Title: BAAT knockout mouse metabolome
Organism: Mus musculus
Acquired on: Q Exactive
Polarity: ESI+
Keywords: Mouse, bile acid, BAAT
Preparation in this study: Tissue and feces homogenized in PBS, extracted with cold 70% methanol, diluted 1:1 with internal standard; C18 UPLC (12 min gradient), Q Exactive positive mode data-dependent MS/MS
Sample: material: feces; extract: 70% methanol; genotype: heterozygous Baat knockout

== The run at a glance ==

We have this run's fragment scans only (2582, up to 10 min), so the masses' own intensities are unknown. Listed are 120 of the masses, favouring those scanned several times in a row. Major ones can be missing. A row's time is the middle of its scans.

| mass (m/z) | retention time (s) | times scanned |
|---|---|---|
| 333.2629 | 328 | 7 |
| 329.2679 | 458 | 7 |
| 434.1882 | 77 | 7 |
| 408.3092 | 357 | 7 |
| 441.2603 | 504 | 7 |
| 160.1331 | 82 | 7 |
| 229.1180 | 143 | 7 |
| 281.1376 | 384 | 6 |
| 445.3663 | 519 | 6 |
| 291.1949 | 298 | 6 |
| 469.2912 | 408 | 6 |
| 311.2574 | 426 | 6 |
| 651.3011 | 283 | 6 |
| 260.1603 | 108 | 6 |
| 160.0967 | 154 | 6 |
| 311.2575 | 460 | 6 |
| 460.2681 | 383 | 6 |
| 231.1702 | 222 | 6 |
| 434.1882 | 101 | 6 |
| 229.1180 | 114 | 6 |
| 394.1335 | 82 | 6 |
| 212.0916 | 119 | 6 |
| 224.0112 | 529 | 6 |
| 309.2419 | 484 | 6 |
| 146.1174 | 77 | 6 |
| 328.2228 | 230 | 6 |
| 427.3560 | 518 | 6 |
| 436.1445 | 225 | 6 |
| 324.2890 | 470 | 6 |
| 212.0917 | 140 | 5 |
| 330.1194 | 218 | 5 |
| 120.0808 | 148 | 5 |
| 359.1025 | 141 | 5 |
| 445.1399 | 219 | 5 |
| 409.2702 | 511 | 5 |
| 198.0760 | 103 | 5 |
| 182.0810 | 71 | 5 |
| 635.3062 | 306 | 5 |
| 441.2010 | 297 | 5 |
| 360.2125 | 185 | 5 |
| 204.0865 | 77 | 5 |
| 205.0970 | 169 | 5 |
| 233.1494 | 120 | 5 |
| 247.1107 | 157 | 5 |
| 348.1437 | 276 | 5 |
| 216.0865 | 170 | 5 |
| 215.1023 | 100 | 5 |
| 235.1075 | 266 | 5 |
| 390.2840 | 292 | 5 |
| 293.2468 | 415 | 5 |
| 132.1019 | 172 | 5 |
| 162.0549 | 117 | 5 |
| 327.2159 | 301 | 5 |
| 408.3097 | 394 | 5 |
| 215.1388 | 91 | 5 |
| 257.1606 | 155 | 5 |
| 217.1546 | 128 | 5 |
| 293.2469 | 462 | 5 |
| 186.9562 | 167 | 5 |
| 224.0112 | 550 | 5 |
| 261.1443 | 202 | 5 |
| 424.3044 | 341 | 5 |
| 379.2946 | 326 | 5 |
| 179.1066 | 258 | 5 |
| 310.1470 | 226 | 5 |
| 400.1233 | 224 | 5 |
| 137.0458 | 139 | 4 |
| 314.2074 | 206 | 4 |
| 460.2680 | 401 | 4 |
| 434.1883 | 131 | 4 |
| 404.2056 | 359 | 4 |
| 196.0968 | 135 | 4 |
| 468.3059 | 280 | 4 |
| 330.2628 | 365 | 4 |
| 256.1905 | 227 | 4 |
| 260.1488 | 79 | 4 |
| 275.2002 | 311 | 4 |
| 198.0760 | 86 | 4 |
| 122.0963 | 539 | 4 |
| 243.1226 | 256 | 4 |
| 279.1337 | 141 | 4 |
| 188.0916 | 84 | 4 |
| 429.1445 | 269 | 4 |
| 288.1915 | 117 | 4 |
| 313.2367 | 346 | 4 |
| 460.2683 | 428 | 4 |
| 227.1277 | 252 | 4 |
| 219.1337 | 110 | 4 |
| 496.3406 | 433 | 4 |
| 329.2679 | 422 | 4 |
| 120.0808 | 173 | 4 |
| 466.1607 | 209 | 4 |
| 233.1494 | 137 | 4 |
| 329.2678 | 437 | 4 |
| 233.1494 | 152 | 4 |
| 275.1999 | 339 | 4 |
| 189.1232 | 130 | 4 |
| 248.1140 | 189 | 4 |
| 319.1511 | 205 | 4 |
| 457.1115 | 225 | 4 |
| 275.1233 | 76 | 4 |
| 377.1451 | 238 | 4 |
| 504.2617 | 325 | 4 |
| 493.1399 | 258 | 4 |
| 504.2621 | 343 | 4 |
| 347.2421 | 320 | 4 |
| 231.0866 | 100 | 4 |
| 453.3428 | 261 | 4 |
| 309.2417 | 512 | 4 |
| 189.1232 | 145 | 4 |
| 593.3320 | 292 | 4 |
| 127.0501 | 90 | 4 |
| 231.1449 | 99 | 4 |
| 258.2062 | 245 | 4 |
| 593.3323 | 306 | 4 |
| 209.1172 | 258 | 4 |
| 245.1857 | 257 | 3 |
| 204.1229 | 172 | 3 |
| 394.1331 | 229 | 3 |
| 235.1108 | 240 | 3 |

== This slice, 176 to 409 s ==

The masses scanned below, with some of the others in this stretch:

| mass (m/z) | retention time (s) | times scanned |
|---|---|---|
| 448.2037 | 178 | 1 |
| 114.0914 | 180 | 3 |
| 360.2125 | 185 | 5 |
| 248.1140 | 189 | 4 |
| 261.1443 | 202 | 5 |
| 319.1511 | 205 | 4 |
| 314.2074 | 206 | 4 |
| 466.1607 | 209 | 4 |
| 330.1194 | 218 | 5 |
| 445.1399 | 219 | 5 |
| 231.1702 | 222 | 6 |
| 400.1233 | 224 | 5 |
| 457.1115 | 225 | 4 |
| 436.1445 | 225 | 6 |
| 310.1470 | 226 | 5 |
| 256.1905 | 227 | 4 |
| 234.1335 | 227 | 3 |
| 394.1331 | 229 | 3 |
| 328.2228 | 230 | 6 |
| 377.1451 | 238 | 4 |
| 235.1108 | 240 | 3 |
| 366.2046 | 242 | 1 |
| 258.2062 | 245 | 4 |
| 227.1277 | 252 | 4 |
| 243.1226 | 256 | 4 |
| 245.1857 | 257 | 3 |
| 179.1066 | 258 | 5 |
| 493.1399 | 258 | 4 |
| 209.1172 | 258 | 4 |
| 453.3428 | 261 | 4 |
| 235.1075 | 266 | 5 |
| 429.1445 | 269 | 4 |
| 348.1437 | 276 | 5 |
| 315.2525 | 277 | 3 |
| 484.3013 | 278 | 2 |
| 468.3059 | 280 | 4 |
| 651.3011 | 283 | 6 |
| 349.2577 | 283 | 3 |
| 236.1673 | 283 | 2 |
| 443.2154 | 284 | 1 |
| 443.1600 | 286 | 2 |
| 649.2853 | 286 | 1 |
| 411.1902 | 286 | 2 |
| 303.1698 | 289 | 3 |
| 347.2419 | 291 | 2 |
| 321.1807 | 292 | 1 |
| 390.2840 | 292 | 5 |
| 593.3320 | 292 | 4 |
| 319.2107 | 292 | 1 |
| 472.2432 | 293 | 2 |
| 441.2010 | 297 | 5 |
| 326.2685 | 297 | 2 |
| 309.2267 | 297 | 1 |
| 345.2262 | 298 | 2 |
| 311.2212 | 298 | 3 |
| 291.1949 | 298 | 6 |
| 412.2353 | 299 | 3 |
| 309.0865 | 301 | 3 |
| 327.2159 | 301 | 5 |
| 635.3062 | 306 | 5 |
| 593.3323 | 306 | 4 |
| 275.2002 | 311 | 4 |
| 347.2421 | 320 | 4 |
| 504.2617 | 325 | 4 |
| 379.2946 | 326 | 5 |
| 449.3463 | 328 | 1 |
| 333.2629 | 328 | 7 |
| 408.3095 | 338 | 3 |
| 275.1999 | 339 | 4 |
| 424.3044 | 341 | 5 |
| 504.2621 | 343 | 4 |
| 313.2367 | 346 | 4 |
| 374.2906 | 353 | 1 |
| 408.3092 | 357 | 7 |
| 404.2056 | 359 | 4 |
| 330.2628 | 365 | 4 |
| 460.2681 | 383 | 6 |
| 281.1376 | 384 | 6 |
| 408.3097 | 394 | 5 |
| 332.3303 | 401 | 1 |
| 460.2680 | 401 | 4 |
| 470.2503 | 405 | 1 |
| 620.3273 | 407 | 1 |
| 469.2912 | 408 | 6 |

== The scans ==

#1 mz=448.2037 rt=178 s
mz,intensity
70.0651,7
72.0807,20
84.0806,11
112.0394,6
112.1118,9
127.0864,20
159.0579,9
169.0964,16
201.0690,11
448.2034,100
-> Fragments with one fitting formula: 127.0864 C6H11N2O+, 112.1118 C7H14N+, 112.0394 C5H6NO2+, 84.0806 C5H10N+, 72.0807 C4H10N+, 70.0651 C4H8N+.

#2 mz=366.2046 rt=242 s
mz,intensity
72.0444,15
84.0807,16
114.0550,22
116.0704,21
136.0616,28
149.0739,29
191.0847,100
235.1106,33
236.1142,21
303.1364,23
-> Best ion formula, uncertain: C15H32N3O5S+. Another ion of the same compound would help confirm this. Confidence 0.68.
Annotated peaks:
m/z 72.0444 C3H6NO+
m/z 84.0807 C5H10N+
m/z 114.0550 C5H8NO2+
m/z 116.0704 C5H10NO2+
m/z 149.0739 C5H13N2OS+
m/z 235.1106 C9H19N2O3S+
m/z 303.1364 C13H23N2O4S+

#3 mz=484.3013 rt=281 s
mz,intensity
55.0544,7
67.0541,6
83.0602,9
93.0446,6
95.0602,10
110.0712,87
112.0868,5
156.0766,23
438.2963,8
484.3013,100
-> Likely formula C24H41N3O7 ([M+H]+, ion C24H42N3O7+). Confidence 0.76. Class: Carboxylic acids and derivatives. A better scan would help confirm this.
Annotated peaks:
m/z 55.0544 C4H7+
m/z 67.0541 C5H7+
m/z 83.0602 C4H7N2+
m/z 93.0446 C5H5N2+
m/z 95.0602 C5H7N2+
m/z 110.0712 C5H8N3+
m/z 112.0868 C5H10N3+
m/z 156.0766 C6H10N3O2+
m/z 438.2963 C23H40N3O5+
m/z 484.3013 C24H42N3O7+ (precursor)

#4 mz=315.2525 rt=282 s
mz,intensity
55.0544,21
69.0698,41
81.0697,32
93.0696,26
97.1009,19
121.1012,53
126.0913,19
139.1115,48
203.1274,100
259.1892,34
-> [M+H]+ of C18H34O4, probably Dibutyl sebacate, CCCCOC(=O)CCCCCCCCC(=O)OCCCC. Confidence 0.88. Class: Fatty Acyls.
Annotated peaks:
m/z 55.0544 C4H7+
m/z 69.0698 C5H9+
m/z 81.0697 C6H9+
m/z 93.0696 C7H9+
m/z 97.1009 C7H13+
m/z 121.1012 C9H13+
m/z 139.1115 C9H15O+
m/z 203.1274 C10H19O4+
m/z 259.1892 C14H27O4+ (piece *OC(=O)CCCCCCCCC(=O)OCCCC)
Possible structures for C18H34O4 [M+H]+ (probability):
Dibutyl sebacate, CCCCOC(=O)CCCCCCCCC(=O)OCCCC 0.88
other 0.12

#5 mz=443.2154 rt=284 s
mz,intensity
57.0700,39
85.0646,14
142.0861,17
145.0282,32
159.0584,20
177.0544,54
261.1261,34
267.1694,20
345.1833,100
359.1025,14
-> Ion formula C24H31N2O6+; adduct and structure open. Confidence 1.00.
Annotated peaks:
m/z 57.0700 C4H9+
m/z 85.0646 C5H9O+
m/z 142.0861 C7H12NO2+
m/z 145.0282 C9H5O2+
m/z 177.0544 C10H9O3+
m/z 261.1261 C19H17O+
m/z 267.1694 C14H23N2O3+

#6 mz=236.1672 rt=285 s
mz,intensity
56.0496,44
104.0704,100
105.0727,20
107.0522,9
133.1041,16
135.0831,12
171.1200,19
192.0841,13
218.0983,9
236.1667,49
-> Formula candidates: C11H26NO2S+, score 0.80. If right, neutral C11H25NO2S, [M+H]+. Assuming C11H26NO2S+: fragments: 171.1200 C10H19S+, 135.0831 C6H15OS+, 133.1041 C7H17S+, 107.0522 C4H11OS+, 104.0704 C4H10NO2+, 56.0496 C3H6N+.

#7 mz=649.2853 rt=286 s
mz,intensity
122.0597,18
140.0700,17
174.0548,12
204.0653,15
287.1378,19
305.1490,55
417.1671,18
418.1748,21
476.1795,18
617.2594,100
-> Best ion formula, uncertain: C34H41N4O9+. Confidence 0.71.
Annotated peaks:
m/z 122.0597 C7H8NO+
m/z 140.0700 C7H10NO2+
m/z 174.0548 C10H8NO2+
m/z 204.0653 C11H10NO3+
m/z 287.1378 C16H19N2O3+
m/z 305.1490 C16H21N2O4+
m/z 418.1748 C24H24N3O4+
m/z 476.1795 C26H26N3O6+
m/z 617.2594 C33H37N4O8+

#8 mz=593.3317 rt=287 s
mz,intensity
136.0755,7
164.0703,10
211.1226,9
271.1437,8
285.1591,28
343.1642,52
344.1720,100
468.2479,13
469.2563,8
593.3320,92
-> Likely formula C33H44N4O6 ([M+H]+, ion C33H45N4O6+). Confidence 0.74. Class: Tetrapyrroles and derivatives.
Annotated peaks:
m/z 136.0755 C8H10NO+
m/z 164.0703 C9H10NO2+
m/z 211.1226 C14H15N2+
m/z 271.1437 C16H19N2O2+
m/z 285.1591 C17H21N2O2+
m/z 343.1642 C19H23N2O4+
m/z 344.1720 C19H24N2O4+•
m/z 468.2479 C26H34N3O5+
m/z 593.3320 C33H45N4O6+ (precursor)
Possible structures for C33H44N4O6 [M+H]+ (probability):
CCC1=C(C)C(CC2=NC(=Cc3[nH]c(CC4NC(=O)C(C)C4CC)c(C)c3CCC(=O)O)C(CCC(=O)O)=C2C)NC1=O (in silico) 0.17
other 0.83

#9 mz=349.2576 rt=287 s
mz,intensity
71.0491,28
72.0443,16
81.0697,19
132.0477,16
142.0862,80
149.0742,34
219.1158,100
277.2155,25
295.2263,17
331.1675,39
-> Likely formula C18H36O6 ([M+H]+, ion C18H37O6+). Some main peaks are unassigned, so the spectrum may be mixed.

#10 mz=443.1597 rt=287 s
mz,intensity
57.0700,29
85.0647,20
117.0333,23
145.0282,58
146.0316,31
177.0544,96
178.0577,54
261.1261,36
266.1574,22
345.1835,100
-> Likely formula C16H31N2O8PS ([M+H]+, ion C16H32N2O8PS+). A better scan would help confirm this. Confidence 0.88.
Annotated peaks:
m/z 57.0700 C4H9+
m/z 85.0647 C5H9O+
m/z 117.0333 C8H5O+
m/z 145.0282 C9H5O2+
m/z 177.0544 C10H9O3+
m/z 261.1261 C11H21N2O3S+
m/z 266.1574 C15H24NOS+
m/z 345.1835 C16H29N2O4S+

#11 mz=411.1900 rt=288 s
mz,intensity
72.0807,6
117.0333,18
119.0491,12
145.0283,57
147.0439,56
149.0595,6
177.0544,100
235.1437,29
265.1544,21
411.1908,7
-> [M+H]+ of C23H26N2O5, probably COc1cc(C=CC(=O)NCCCCNC(=O)C=Cc2ccc(O)cc2)ccc1O. Confidence 0.73.
Annotated peaks:
m/z 72.0807 C4H10N+
m/z 117.0333 C8H5O+
m/z 119.0491 C8H7O+ (piece *C=Cc1ccc(O)cc1)
m/z 145.0283 C9H5O2+
m/z 147.0439 C9H7O2+ coumaroyl acylium
m/z 149.0595 C9H9O2+
m/z 177.0544 C10H9O3+ feruloyl acylium
m/z 235.1437 C13H19N2O2+ (piece *NCCCCNC(=O)C=Cc1ccc(O)cc1)
m/z 265.1544 C14H21N2O3+
m/z 411.1908 C23H27N2O5+ (precursor)
Possible structures for C23H26N2O5 [M+H]+ (probability):
COc1cc(C=CC(=O)NCCCCNC(=O)C=Cc2ccc(O)cc2)ccc1O 0.73
Coumaroyl feruloylputrescine, COc1cc(C=CC(=O)N(CCCCN)C(=O)C=Cc2ccc(O)cc2)ccc1O 0.04
other 0.23

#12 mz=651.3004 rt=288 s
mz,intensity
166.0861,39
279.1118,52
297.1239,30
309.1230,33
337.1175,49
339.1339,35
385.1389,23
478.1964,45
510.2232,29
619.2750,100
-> Likely formula C34H42N4O9 ([M+H]+, ion C34H43N4O9+). Confidence 0.81. Class: Tetrapyrroles and derivatives.
Annotated peaks:
m/z 166.0861 C9H12NO2+
m/z 279.1118 C17H15N2O2+
m/z 297.1239 C17H17N2O3+
m/z 309.1230 C18H17N2O3+
m/z 337.1175 C19H17N2O4+
m/z 339.1339 C19H19N2O4+
m/z 385.1389 C20H21N2O6+
m/z 478.1964 C26H28N3O6+
m/z 510.2232 C27H32N3O7+
m/z 619.2750 C33H39N4O8+
Possible structures for C34H42N4O9 [M+H]+ (probability):
COC(=O)C1C(=O)c2c([nH]c(CC3NC(=O)C(C)=C3CCO)c2C)C1c1[nH]c(CC2NC(=O)C(CCO)=C2C)c(C)c1CCC(=O)O (in silico) 0.06
COC(=O)C1C(=O)c2c([nH]c(Cc3[nH]c(C=O)c(C)c3CCO)c2C)C1c1[nH]c(CC2NC(=O)C(CO)C2C)c(C)c1CCC(=O)O (in silico) 0.04
other 0.90

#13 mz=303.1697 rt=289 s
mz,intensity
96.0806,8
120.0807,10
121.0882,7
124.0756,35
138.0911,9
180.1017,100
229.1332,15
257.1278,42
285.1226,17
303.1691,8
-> Best ion formula, uncertain: C17H23N2O3+. Possibly formed in the source. Confidence 0.75.
Annotated peaks:
m/z 96.0806 C6H10N+
m/z 120.0807 C8H10N+
m/z 124.0756 C7H10NO+
m/z 138.0911 C8H12NO+
m/z 180.1017 C10H14NO2+
m/z 229.1332 C14H17N2O+
m/z 257.1278 C15H17N2O2+
m/z 303.1691 C17H23N2O3+ (precursor)

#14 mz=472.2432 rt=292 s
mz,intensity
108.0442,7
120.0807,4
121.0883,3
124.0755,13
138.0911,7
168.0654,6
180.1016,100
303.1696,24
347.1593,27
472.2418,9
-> Best ion formula, uncertain: C25H34N3O6+. Another ion of the same compound would help confirm this. Confidence 0.81.
Annotated peaks:
m/z 108.0442 C6H6NO+
m/z 120.0807 C8H10N+
m/z 124.0755 C7H10NO+
m/z 138.0911 C8H12NO+
m/z 168.0654 C8H10NO3+
m/z 180.1016 C10H14NO2+
m/z 303.1696 C17H23N2O3+
m/z 347.1593 C18H23N2O5+
m/z 472.2418 C25H34N3O6+ (precursor)

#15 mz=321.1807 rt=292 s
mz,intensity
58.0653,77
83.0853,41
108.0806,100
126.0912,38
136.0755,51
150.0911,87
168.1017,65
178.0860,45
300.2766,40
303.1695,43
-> Likely formula C17H24N2O4 ([M+H]+, ion C17H25N2O4+). A better scan would help confirm this. Confidence 0.78.
Annotated peaks:
m/z 58.0653 C3H8N+
m/z 83.0853 C6H11+
m/z 108.0806 C7H10N+
m/z 126.0912 C7H12NO+
m/z 136.0755 C8H10NO+
m/z 150.0911 C9H12NO+
m/z 168.1017 C9H14NO2+
m/z 178.0860 C10H12NO2+
m/z 303.1695 C17H23N2O3+

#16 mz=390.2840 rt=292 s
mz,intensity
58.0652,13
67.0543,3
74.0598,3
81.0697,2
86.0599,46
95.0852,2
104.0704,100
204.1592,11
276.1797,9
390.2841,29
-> Best ion formula, uncertain: C20H40NO6+. A better scan would help confirm this. Confidence 0.70.
Annotated peaks:
m/z 58.0652 C3H8N+
m/z 86.0599 C4H8NO+
m/z 104.0704 C4H10NO2+
m/z 204.1592 C10H22NO3+
m/z 276.1797 C13H26NO5+
m/z 390.2841 C20H40NO6+ (precursor)

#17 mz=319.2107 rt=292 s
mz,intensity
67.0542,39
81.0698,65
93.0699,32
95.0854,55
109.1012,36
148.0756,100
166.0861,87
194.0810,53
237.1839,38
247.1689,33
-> Likely formula C16H30O6 ([M+H]+, ion C16H31O6+). Confidence 0.90.
Annotated peaks:
m/z 67.0542 C5H7+
m/z 81.0698 C6H9+
m/z 93.0699 C7H9+
m/z 95.0854 C7H11+
m/z 109.1012 C8H13+
m/z 237.1839 C15H25O2+
m/z 247.1689 C16H23O2+

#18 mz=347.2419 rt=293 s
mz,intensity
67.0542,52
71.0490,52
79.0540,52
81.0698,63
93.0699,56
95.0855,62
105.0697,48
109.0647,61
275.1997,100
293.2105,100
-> Tentatively the lipid FA 18:1;O4 (C18H34O6, [M+H]+). Confidence 0.67.
Annotated peaks:
m/z 67.0542 C5H7+
m/z 71.0490 C4H7O+
m/z 79.0540 C6H7+
m/z 81.0698 C6H9+
m/z 93.0699 C7H9+
m/z 95.0855 C7H11+
m/z 105.0697 C8H9+
m/z 109.0647 C7H9O+
m/z 275.1997 C18H27O2+
m/z 293.2105 C18H29O3+

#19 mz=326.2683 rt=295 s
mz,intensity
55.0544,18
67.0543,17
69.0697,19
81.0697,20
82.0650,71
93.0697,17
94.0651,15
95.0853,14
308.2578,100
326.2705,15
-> Tentatively the lipid SPB 19:3;O3 (C19H35NO3, [M+H]+). Confidence 0.75.
Annotated peaks:
m/z 55.0544 C4H7+
m/z 67.0543 C5H7+
m/z 69.0697 C5H9+
m/z 81.0697 C6H9+
m/z 82.0650 C5H8N+
m/z 93.0697 C7H9+
m/z 94.0651 C6H8N+
m/z 95.0853 C7H11+
m/z 308.2578 C19H34NO2+
m/z 326.2705 C19H36NO3+ (precursor)

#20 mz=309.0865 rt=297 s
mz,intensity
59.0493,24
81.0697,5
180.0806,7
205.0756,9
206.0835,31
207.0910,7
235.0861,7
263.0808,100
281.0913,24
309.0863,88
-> [M+H]+ of C17H12N2O4, probably Flazin, O=C(O)c1cc2c([nH]c3ccccc32)c(-c2ccc(CO)o2)n1. Confidence 0.72.
Annotated peaks:
m/z 180.0806 C13H10N+
m/z 205.0756 C14H9N2+
m/z 206.0835 C14H10N2+•
m/z 207.0910 C14H11N2+
m/z 235.0861 C15H11N2O+
m/z 263.0808 C16H11N2O2+
m/z 281.0913 C16H13N2O3+
m/z 309.0863 C17H13N2O4+ (precursor)
Possible structures for C17H12N2O4 [M+H]+ (probability):
Flazin, O=C(O)c1cc2c([nH]c3ccccc32)c(-c2ccc(CO)o2)n1 0.72
other 0.28

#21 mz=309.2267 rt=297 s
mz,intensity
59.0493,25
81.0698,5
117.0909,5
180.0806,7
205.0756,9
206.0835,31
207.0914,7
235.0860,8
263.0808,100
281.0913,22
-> Best ion formula, uncertain: C15H33O6+. Some main peaks are unassigned, so the spectrum may be mixed.

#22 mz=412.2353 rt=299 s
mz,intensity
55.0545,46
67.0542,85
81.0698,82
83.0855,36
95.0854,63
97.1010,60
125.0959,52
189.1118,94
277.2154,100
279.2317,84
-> Likely formula C18H34O7S ([M+NH4]+, ion C18H38NO7S+). Confidence 0.84.
Annotated peaks:
m/z 55.0545 C4H7+
m/z 67.0542 C5H7+
m/z 81.0698 C6H9+
m/z 83.0855 C6H11+
m/z 95.0854 C7H11+
m/z 97.1010 C7H13+
m/z 125.0959 C8H13O+
m/z 189.1118 C9H17O4+

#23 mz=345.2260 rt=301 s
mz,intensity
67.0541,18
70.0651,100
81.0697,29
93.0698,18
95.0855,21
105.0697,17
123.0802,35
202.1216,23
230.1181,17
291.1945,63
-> Mass differences fit 3 H2O to 291.1945. Fragments with one fitting formula: 123.0802 C8H11O+, 105.0697 C8H9+, 95.0855 C7H11+, 93.0698 C7H9+, 81.0697 C6H9+, 70.0651 C4H8N+, 67.0541 C5H7+.

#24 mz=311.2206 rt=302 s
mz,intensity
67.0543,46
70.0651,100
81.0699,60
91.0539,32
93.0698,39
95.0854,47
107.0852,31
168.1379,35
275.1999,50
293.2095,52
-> Mass differences fit H2O to 293.2095, 2 H2O to 275.1999. Fragments with one fitting formula: 107.0852 C8H11+, 95.0854 C7H11+, 93.0698 C7H9+, 91.0539 C7H7+, 81.0699 C6H9+, 70.0651 C4H8N+, 67.0543 C5H7+.

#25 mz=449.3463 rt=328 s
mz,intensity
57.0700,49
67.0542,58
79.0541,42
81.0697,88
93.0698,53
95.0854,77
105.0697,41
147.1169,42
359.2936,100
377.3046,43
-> Formula candidates: C24H49O7+, score 0.84. If right, neutral C24H48O7, [M+H]+. Assuming C24H49O7+: fragment formulas: 377.3046 C24H41O3+, 359.2936 C24H39O2+, 147.1169 C11H15+, 105.0697 C8H9+, 95.0854 C7H11+, 93.0698 C7H9+, 81.0697 C6H9+, 79.0541 C6H7+, 67.0542 C5H7+, 57.0700 C4H9+.

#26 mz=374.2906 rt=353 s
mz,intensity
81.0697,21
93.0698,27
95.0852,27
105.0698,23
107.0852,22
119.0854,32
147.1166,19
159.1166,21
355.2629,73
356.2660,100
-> Best ion formula, uncertain: C20H40NO5+. Another ion of the same compound would help confirm this. Confidence 0.74.
Annotated peaks:
m/z 81.0697 C6H9+
m/z 93.0698 C7H9+
m/z 95.0852 C7H11+
m/z 105.0698 C8H9+
m/z 107.0852 C8H11+
m/z 119.0854 C9H11+
m/z 147.1166 C11H15+
m/z 159.1166 C12H15+

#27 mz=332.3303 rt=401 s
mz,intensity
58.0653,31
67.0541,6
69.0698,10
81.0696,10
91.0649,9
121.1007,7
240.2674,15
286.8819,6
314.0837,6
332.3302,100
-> [M]+ of C23H42N; probably Benzyl-dimethyl-tetradecylammonium, CCCCCCCCCCCCCC[N+](C)(C)Cc1ccccc1 or a near isomer. Confidence 0.84.
Annotated peaks:
m/z 58.0653 C3H8N+
m/z 67.0541 C5H7+
m/z 69.0698 C5H9+
m/z 81.0696 C6H9+
m/z 121.1007 C9H13+
m/z 240.2674 C16H34N+
m/z 332.3302 C23H42N+ (precursor)

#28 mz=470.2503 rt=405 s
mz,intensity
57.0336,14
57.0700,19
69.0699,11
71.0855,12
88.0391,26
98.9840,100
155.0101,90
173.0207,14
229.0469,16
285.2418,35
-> Tentatively the lipid LPS 14:0 (C20H40NO9P, [M+H]+). Confidence 0.87.
Annotated peaks:
m/z 57.0336 C3H5O+
m/z 57.0700 C4H9+
m/z 69.0699 C5H9+
m/z 71.0855 C5H11+
m/z 88.0391 C3H6NO2+
m/z 98.9840 H4O4P+
m/z 155.0101 C3H8O5P+
m/z 173.0207 C3H10O6P+
m/z 229.0469 C6H14O7P+
m/z 285.2418 C17H33O3+

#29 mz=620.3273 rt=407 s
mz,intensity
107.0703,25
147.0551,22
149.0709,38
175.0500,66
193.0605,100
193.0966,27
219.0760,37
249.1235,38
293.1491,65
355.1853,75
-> Fragments with one fitting formula: 107.0703 C4H11O3+.

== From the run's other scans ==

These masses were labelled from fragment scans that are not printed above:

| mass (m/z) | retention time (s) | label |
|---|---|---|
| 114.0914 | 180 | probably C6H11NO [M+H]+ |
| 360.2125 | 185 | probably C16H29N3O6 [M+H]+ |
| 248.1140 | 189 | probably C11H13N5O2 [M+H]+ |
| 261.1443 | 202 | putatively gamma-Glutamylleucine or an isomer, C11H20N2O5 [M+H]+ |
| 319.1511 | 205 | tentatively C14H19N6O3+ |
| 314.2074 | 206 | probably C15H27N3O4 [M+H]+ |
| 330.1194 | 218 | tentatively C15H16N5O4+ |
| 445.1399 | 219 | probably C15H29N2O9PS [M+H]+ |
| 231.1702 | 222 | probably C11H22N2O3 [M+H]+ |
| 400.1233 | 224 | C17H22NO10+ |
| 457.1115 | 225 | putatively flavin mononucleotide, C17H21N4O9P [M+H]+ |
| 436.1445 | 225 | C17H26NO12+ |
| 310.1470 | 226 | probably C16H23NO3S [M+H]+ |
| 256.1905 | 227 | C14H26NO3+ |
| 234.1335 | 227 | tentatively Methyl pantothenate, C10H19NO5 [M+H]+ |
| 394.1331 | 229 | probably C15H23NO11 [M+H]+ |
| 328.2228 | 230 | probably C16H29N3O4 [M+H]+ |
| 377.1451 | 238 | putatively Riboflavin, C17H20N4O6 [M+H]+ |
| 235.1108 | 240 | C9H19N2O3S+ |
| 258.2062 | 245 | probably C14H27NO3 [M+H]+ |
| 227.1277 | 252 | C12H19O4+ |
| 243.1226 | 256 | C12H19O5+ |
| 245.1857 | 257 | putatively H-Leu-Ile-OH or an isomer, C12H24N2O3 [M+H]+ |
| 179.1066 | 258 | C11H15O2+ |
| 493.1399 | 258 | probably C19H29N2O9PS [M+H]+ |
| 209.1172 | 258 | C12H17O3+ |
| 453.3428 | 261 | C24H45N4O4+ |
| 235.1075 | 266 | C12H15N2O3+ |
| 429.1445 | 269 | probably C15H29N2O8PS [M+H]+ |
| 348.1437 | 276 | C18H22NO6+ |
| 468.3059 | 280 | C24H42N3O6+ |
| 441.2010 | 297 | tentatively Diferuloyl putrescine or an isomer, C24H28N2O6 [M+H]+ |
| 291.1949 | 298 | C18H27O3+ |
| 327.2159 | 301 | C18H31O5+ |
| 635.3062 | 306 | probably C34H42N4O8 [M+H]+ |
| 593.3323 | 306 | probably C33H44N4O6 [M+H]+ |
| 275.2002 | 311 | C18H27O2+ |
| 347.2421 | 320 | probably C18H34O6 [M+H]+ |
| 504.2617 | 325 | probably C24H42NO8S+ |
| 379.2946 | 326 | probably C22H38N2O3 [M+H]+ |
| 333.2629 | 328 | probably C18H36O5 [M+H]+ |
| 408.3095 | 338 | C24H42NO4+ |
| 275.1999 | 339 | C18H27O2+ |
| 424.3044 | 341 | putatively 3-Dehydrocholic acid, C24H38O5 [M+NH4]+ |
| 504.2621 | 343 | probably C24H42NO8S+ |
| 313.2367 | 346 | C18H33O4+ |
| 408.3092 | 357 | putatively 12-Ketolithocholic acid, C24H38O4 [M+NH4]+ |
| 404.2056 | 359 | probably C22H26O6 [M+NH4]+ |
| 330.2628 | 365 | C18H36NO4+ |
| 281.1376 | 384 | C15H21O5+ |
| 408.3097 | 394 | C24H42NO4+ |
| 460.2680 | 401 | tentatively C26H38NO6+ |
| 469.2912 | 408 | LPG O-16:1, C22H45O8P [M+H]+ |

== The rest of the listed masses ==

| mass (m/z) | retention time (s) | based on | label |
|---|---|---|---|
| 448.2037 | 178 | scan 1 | unlabelled |
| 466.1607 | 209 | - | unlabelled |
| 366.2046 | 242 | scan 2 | tentatively C15H32N3O5S+ |
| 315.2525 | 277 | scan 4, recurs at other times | likely Dibutyl sebacate, C18H34O4 [M+H]+, usually a lab contaminant (perhaps background, or a peak's tail) |
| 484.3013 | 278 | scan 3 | probably C24H41N3O7 [M+H]+ |
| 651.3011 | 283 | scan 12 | probably C34H42N4O9 [M+H]+ |
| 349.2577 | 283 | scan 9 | probably C18H36O6 [M+H]+ (the spectrum may be mixed) |
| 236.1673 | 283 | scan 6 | unlabelled |
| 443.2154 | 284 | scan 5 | C24H31N2O6+ |
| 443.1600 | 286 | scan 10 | probably C16H31N2O8PS [M+H]+ |
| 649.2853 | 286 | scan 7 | tentatively C34H41N4O9+ |
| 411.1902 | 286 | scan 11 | likely COc1cc(C=CC(=O)NCCCCNC(=O)C=Cc2ccc(O)cc2)ccc1O, C23H26N2O5 [M+H]+ |
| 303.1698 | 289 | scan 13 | tentatively C17H23N2O3+ |
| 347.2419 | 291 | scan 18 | tentatively FA 18:1;O4, C18H34O6 [M+H]+ |
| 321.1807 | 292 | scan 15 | probably C17H24N2O4 [M+H]+ |
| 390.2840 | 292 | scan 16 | tentatively C20H40NO6+ |
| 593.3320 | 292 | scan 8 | probably C33H44N4O6 [M+H]+ |
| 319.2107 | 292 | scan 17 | probably C16H30O6 [M+H]+ |
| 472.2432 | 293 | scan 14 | tentatively C25H34N3O6+ |
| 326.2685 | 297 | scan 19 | tentatively SPB 19:3;O3, C19H35NO3 [M+H]+ |
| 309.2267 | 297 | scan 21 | tentatively C15H33O6+ (the spectrum may be mixed) |
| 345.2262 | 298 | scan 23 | unlabelled |
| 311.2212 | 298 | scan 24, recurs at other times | unlabelled (perhaps background, or a peak's tail) |
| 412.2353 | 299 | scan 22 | probably C18H34O7S [M+NH4]+ |
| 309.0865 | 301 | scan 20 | likely Flazin, C17H12N2O4 [M+H]+ |
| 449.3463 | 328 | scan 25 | unlabelled |
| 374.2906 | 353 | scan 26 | tentatively C20H40NO5+ |
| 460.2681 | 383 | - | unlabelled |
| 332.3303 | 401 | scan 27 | likely Benzyl-dimethyl-tetradecylammonium or an isomer, C23H42N [M]+, usually a lab contaminant |
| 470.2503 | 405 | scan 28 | tentatively LPS 14:0, C20H40NO9P [M+H]+ |
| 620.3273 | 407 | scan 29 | unlabelled |